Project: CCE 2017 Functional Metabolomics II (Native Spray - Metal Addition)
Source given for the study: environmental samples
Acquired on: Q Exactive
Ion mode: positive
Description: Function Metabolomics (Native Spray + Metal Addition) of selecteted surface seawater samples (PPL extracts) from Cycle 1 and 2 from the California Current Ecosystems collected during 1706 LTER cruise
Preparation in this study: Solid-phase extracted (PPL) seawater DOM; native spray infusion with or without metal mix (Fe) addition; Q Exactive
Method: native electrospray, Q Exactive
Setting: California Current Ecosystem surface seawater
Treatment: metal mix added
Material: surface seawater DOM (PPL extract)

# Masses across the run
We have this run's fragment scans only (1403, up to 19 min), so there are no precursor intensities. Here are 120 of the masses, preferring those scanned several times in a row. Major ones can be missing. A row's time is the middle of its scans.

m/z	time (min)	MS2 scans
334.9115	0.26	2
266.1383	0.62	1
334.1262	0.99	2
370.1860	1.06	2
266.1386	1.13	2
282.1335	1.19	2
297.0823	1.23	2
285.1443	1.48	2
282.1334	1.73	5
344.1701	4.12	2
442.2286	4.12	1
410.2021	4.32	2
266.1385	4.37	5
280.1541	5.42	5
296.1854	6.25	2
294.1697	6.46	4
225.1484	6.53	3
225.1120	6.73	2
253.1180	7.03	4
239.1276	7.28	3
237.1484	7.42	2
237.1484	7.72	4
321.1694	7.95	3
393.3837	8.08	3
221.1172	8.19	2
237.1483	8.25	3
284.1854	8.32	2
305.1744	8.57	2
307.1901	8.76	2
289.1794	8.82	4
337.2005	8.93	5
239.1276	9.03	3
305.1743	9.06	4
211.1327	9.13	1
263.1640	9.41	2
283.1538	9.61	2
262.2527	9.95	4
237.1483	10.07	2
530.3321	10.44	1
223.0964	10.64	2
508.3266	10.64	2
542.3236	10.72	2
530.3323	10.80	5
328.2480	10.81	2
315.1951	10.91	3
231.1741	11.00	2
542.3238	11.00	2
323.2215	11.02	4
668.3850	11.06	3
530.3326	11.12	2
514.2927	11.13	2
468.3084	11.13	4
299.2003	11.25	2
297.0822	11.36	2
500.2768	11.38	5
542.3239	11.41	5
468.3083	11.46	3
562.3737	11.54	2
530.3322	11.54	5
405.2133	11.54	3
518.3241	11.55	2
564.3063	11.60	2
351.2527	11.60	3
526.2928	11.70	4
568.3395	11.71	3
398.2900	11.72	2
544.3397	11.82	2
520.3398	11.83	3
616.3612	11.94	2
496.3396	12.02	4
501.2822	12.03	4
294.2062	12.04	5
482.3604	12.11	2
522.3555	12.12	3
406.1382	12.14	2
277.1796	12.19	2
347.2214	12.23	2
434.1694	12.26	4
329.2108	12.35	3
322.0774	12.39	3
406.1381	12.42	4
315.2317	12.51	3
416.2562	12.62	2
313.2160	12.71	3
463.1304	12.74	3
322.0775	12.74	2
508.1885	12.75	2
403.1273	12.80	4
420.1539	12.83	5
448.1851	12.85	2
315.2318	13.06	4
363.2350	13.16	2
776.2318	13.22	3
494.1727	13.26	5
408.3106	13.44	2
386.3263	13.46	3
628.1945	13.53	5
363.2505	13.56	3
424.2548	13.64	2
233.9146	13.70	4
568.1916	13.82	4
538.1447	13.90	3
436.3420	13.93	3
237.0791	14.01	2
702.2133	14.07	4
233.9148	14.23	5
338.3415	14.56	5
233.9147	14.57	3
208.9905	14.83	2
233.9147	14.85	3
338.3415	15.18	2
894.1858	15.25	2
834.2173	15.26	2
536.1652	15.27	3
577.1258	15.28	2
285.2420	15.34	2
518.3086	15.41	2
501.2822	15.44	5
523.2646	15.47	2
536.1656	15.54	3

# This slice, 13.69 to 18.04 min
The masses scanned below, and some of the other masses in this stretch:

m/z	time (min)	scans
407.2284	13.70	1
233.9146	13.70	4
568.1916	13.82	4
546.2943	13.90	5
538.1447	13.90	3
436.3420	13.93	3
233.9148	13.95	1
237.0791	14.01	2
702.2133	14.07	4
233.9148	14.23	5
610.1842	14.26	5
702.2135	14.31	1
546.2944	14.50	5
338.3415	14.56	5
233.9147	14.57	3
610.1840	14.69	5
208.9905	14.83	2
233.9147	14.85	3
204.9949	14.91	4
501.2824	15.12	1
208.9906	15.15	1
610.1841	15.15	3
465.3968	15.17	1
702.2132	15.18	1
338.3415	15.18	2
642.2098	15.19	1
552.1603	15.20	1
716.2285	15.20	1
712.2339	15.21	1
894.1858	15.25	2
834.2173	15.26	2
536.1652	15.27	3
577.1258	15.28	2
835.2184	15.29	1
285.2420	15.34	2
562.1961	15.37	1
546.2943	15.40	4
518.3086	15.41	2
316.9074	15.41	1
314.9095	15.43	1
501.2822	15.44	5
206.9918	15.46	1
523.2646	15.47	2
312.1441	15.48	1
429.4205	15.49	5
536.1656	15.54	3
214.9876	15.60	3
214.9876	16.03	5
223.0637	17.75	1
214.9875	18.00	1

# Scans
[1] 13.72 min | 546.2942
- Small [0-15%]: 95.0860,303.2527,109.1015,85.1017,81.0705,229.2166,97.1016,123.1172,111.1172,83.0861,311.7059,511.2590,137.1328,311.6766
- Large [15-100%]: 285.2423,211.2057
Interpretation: Ion formula C23H48NO11S+; adduct and structure open.

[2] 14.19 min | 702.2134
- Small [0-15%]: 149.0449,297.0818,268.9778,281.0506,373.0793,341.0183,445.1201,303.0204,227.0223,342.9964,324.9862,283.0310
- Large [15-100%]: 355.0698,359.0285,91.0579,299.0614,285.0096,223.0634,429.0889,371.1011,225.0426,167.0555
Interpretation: Reads as siloxane background ion. (p = 0.95)

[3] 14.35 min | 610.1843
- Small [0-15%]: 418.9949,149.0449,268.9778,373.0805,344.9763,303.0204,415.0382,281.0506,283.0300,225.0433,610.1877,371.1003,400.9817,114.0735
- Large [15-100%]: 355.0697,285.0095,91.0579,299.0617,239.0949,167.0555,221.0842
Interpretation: Reads as siloxane background ion. (p = 0.95)

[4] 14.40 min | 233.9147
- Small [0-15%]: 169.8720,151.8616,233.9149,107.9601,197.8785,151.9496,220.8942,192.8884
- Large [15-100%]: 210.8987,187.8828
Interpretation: Reads as inorganic or metal-containing ion. (p = 0.80)

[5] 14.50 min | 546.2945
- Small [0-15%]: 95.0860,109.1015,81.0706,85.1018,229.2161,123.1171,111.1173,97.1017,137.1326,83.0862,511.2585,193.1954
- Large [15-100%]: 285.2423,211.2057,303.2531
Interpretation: Tentatively the lipid SQMG 14:0 (C23H44O11S, [M+NH4]+). (p = 0.67).
Annotated peaks:
  m/z 81.0706 C6H9+
  m/z 85.1018 C6H13+
  m/z 95.0860 C7H11+
  m/z 97.1017 C7H13+
  m/z 109.1015 C8H13+
  m/z 111.1173 C8H15+
  m/z 123.1171 C9H15+
  m/z 211.2057 C14H27O+
  m/z 229.2161 C14H29O2+
  m/z 285.2423 C17H33O3+
  m/z 303.2531 C17H35O4+

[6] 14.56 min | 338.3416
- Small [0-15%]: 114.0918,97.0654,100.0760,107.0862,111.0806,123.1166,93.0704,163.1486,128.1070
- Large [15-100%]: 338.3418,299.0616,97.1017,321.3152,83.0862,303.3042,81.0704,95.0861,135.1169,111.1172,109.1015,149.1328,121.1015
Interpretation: Precursor loses NH3 to 321.3152. Low-mass fragments fit 135.1169 C10H15+, 128.1070 C7H14NO+, 114.0918 C6H12NO+, 111.1172 C8H15+, 111.0806 C7H11O+, 109.1015 C8H13+, 107.0862 C8H11+, 100.0760 C5H10NO+, 97.1017 C7H13+, 97.0654 C6H9O+, 95.0861 C7H11+, 93.0704 C7H9+, 83.0862 C6H11+, 81.0704 C6H9+.

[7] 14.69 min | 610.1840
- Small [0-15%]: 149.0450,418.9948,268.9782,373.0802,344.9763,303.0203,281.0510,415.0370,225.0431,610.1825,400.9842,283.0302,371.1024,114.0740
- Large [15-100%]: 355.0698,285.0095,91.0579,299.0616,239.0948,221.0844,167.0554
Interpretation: Reads as siloxane background ion. (p = 0.95)

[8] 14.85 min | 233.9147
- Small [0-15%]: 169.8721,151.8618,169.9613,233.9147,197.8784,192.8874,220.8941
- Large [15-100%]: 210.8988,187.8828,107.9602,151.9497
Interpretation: Reads as inorganic or metal-containing ion. (p = 0.80)

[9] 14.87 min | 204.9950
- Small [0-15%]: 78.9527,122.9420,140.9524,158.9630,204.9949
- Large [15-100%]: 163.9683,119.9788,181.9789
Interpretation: Reads as inorganic or metal-containing ion. (p = 0.80)

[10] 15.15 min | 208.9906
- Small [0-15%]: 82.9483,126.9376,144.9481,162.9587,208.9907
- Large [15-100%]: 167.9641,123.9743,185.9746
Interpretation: Reads as inorganic or metal-containing ion. (p = 0.80)

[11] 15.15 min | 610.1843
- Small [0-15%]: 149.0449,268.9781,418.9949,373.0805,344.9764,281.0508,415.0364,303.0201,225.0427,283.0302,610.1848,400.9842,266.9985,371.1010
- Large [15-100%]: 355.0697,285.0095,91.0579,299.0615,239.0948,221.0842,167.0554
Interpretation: Reads as siloxane background ion. (p = 0.95)

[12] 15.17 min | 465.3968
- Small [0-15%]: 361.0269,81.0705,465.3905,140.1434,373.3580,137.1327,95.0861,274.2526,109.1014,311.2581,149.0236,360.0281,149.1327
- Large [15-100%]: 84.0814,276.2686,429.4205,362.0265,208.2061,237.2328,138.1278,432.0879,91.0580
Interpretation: Low-mass fragments fit 149.1327 C11H17+, 140.1434 C9H18N+, 138.1278 C9H16N+, 137.1327 C10H17+, 109.1014 C8H13+, 95.0861 C7H11+, 84.0814 C5H10N+, 81.0705 C6H9+. Possible markers: 84.0814 (lysine or pipecolate immonium).

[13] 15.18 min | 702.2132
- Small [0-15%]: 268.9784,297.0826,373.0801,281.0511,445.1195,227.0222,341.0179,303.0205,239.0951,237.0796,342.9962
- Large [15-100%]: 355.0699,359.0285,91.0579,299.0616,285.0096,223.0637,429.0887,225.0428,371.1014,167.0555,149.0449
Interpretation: Reads as siloxane background ion. (p = 0.95)

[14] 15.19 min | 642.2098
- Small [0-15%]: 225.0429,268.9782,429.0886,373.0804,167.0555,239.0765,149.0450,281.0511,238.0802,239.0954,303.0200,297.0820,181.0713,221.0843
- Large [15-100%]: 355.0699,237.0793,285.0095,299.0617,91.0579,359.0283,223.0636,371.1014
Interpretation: Reads as siloxane background ion. (p = 0.95)

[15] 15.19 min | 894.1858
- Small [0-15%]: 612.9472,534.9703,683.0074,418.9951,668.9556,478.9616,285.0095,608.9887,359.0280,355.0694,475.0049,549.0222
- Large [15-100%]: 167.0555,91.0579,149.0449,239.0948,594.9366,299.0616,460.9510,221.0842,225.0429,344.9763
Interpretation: Reads as siloxane background ion. (p = 0.95)

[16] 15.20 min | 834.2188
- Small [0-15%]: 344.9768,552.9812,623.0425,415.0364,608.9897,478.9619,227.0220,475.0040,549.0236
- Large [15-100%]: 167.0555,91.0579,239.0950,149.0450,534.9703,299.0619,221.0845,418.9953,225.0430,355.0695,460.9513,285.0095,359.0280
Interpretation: Reads as siloxane background ion. (p = 0.95)

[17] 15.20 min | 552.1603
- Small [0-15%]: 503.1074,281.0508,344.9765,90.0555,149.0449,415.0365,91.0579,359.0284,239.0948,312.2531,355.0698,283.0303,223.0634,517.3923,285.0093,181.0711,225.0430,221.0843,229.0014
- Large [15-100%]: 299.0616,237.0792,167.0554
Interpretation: Low-mass fragments fit 149.0449 C5H9O5+, 90.0555 C3H8NO2+.

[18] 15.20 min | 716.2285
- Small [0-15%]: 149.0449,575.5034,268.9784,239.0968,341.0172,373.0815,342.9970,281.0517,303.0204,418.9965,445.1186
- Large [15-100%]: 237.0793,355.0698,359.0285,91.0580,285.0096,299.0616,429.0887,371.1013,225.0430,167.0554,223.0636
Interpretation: Reads as siloxane background ion. (p = 0.95)

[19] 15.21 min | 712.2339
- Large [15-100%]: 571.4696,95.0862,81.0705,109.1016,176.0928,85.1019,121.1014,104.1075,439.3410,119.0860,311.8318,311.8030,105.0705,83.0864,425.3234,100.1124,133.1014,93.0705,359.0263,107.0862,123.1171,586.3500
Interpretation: Low-mass fragments fit 123.1171 C9H15+, 119.0860 C9H11+, 109.1016 C8H13+, 107.0862 C8H11+, 105.0705 C8H9+, 104.1075 C5H14NO+, 100.1124 C6H14N+, 95.0862 C7H11+, 93.0705 C7H9+, 85.1019 C6H13+, 83.0864 C6H11+, 81.0705 C6H9+. Possible markers: 104.1075 (choline).

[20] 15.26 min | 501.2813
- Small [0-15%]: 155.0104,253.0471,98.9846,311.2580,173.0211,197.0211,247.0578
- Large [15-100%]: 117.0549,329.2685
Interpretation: Tentatively the lipid LPG 16:0;O (C22H45O10P, [M+H]+). (p = 0.75).
Annotated peaks:
  m/z 98.9846 H4O4P+
  m/z 117.0549 C5H9O3+
  m/z 155.0104 C3H8O5P+
  m/z 173.0211 C3H10O6P+
  m/z 197.0211 C5H10O6P+
  m/z 253.0471 C8H14O7P+
  m/z 311.2580 C19H35O3+
  m/z 329.2685 C19H37O4+ (loss of C3H9O6P)

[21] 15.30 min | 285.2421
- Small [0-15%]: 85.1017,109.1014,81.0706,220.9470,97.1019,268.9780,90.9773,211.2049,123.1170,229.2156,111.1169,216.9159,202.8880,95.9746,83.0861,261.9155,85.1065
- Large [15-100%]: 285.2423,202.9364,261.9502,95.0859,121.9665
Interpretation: Ion formula C17H33O3+; adduct and structure open.

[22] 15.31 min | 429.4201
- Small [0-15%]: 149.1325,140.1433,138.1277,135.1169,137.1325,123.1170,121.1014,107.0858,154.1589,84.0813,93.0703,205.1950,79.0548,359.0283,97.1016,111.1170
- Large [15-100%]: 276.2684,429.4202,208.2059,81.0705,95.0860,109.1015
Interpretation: Ion formula C29H53N2+; adduct and structure open. (p = 1.00).
Annotated peaks:
  m/z 81.0705 C6H9+
  m/z 84.0813 C5H10N+
  m/z 93.0703 C7H9+
  m/z 95.0860 C7H11+
  m/z 107.0858 C8H11+
  m/z 109.1015 C8H13+
  m/z 123.1170 C9H15+
  m/z 135.1169 C10H15+
  m/z 137.1325 C10H17+
  m/z 138.1277 C9H16N+
  m/z 140.1433 C9H18N+
  m/z 149.1325 C11H17+
  m/z 154.1589 C10H20N+
  m/z 205.1950 C15H25+
  m/z 208.2059 C14H26N+
  m/z 429.4202 C29H53N2+ precursor

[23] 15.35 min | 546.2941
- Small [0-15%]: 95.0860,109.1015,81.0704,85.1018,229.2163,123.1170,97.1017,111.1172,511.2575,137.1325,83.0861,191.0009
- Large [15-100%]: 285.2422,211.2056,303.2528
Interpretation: Ion formula C23H48NO11S+; adduct and structure open.

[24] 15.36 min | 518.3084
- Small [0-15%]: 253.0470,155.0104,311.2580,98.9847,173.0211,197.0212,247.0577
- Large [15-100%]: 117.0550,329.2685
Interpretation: Elutes with scan 20, and together they fit one molecule, C22H45O10P, as [M+H]+ there and [M+NH4]+ here. Tentatively the lipid LPG 16:0;O (C22H45O10P, [M+NH4]+). (p = 0.50).
Annotated peaks:
  m/z 98.9847 H4O4P+
  m/z 117.0550 C5H9O3+
  m/z 155.0104 C3H8O5P+
  m/z 173.0211 C3H10O6P+
  m/z 197.0212 C5H10O6P+
  m/z 311.2580 C19H35O3+
  m/z 329.2685 C19H37O4+

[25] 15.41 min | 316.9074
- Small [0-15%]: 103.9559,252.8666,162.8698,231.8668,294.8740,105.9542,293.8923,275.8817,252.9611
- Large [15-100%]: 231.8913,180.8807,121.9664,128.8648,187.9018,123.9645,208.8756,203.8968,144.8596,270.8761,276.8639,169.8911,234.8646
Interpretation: Reads as inorganic or metal-containing ion. (p = 0.80)

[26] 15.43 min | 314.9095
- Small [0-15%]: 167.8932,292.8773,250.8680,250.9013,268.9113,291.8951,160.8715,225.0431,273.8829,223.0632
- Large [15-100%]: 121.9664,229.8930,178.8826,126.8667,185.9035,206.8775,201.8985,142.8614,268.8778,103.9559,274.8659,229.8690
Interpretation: Reads as inorganic or metal-containing ion. (p = 0.80)

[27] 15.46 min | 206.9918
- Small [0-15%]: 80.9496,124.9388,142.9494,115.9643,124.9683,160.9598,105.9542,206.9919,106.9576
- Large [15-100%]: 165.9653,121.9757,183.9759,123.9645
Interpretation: Reads as inorganic or metal-containing ion. (p = 0.80)

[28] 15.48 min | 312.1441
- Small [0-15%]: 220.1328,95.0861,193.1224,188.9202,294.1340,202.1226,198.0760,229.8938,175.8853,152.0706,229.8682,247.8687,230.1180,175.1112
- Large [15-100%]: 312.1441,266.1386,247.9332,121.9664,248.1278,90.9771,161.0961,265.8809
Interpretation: [M+H]+ of C15H21NO6; best candidate, uncertain: Domoic acid, CC(=CC=CC(C)C(=O)O)C1CNC(C(=O)O)C1CC(=O)O.

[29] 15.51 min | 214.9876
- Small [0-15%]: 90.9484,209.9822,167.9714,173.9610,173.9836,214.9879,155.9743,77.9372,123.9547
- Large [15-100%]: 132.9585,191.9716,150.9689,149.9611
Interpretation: Reads as inorganic or metal-containing ion. (p = 0.80)

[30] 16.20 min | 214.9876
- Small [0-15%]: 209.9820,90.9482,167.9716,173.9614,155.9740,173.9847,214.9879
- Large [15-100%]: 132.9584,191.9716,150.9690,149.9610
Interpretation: Reads as inorganic or metal-containing ion. (p = 0.80)

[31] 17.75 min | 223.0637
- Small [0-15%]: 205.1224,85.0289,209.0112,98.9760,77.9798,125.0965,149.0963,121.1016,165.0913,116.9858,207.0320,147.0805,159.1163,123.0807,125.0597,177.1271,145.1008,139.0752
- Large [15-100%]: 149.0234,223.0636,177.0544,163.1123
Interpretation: Low-mass fragments fit 125.0965 C8H13O+, 85.0289 C4H5O2+.

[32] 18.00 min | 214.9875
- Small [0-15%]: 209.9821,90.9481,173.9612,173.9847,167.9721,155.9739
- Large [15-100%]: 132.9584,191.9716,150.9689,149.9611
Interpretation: Reads as inorganic or metal-containing ion. (p = 0.80)

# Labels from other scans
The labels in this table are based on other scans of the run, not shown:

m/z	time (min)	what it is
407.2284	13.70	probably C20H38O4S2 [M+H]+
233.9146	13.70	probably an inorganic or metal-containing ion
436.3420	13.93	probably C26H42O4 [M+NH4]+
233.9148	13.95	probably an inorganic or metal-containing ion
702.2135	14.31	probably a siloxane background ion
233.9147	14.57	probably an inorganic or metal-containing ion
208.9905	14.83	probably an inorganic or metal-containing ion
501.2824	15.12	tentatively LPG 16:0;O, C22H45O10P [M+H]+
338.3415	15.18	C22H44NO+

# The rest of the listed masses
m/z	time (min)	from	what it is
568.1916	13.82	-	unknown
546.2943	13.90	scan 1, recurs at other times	probably C23H48NO11S+ (perhaps background, or a peak's tail)
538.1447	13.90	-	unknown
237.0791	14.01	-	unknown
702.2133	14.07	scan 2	probably a siloxane background ion
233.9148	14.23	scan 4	probably an inorganic or metal-containing ion
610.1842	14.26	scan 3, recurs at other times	probably a siloxane background ion (perhaps background, or a peak's tail)
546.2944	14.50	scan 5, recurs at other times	tentatively SQMG 14:0, C23H44O11S [M+NH4]+ (perhaps background, or a peak's tail)
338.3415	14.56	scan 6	unknown
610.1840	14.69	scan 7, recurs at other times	probably a siloxane background ion (perhaps background, or a peak's tail)
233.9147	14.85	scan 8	probably an inorganic or metal-containing ion
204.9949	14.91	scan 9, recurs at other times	probably an inorganic or metal-containing ion (perhaps background, or a peak's tail)
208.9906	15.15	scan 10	probably an inorganic or metal-containing ion
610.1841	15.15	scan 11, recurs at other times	probably a siloxane background ion (perhaps background, or a peak's tail)
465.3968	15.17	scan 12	unknown
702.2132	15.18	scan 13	probably a siloxane background ion
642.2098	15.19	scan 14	probably a siloxane background ion
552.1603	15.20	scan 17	unknown
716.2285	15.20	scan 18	probably a siloxane background ion
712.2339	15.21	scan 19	unknown
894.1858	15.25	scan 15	probably a siloxane background ion
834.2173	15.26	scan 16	probably a siloxane background ion
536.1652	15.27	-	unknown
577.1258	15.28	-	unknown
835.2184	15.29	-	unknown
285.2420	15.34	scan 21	probably C17H33O3+
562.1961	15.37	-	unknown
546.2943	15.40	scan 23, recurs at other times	probably C23H48NO11S+ (perhaps background, or a peak's tail)
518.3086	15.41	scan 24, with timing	probably [M+NH4]+ of the molecule that gives 501.2822 (tentatively LPG 16:0;O)
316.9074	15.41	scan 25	probably an inorganic or metal-containing ion
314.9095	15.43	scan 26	probably an inorganic or metal-containing ion
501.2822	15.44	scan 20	tentatively LPG 16:0;O, C22H45O10P [M+H]+
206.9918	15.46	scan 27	probably an inorganic or metal-containing ion
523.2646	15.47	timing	probably [M+Na]+ of the molecule that gives 501.2822 (tentatively LPG 16:0;O)
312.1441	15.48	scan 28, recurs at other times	tentatively Domoic acid, C15H21NO6 [M+H]+ (perhaps background, or a peak's tail)
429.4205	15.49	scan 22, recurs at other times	C29H53N2+ (perhaps background, or a peak's tail)
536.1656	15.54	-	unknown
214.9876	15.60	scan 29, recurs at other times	probably an inorganic or metal-containing ion (perhaps background, or a peak's tail)
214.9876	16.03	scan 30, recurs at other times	probably an inorganic or metal-containing ion (perhaps background, or a peak's tail)
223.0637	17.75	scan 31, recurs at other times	unknown (perhaps background, or a peak's tail)
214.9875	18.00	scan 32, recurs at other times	probably an inorganic or metal-containing ion (perhaps background, or a peak's tail)

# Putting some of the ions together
- At 15.44 min, 3 masses probably come from one molecule, tentatively LPG 16:0;O (C22H45O10P): 501.2822 [M+H]+, 523.2646 [M+Na]+ and 518.3086 [M+NH4]+.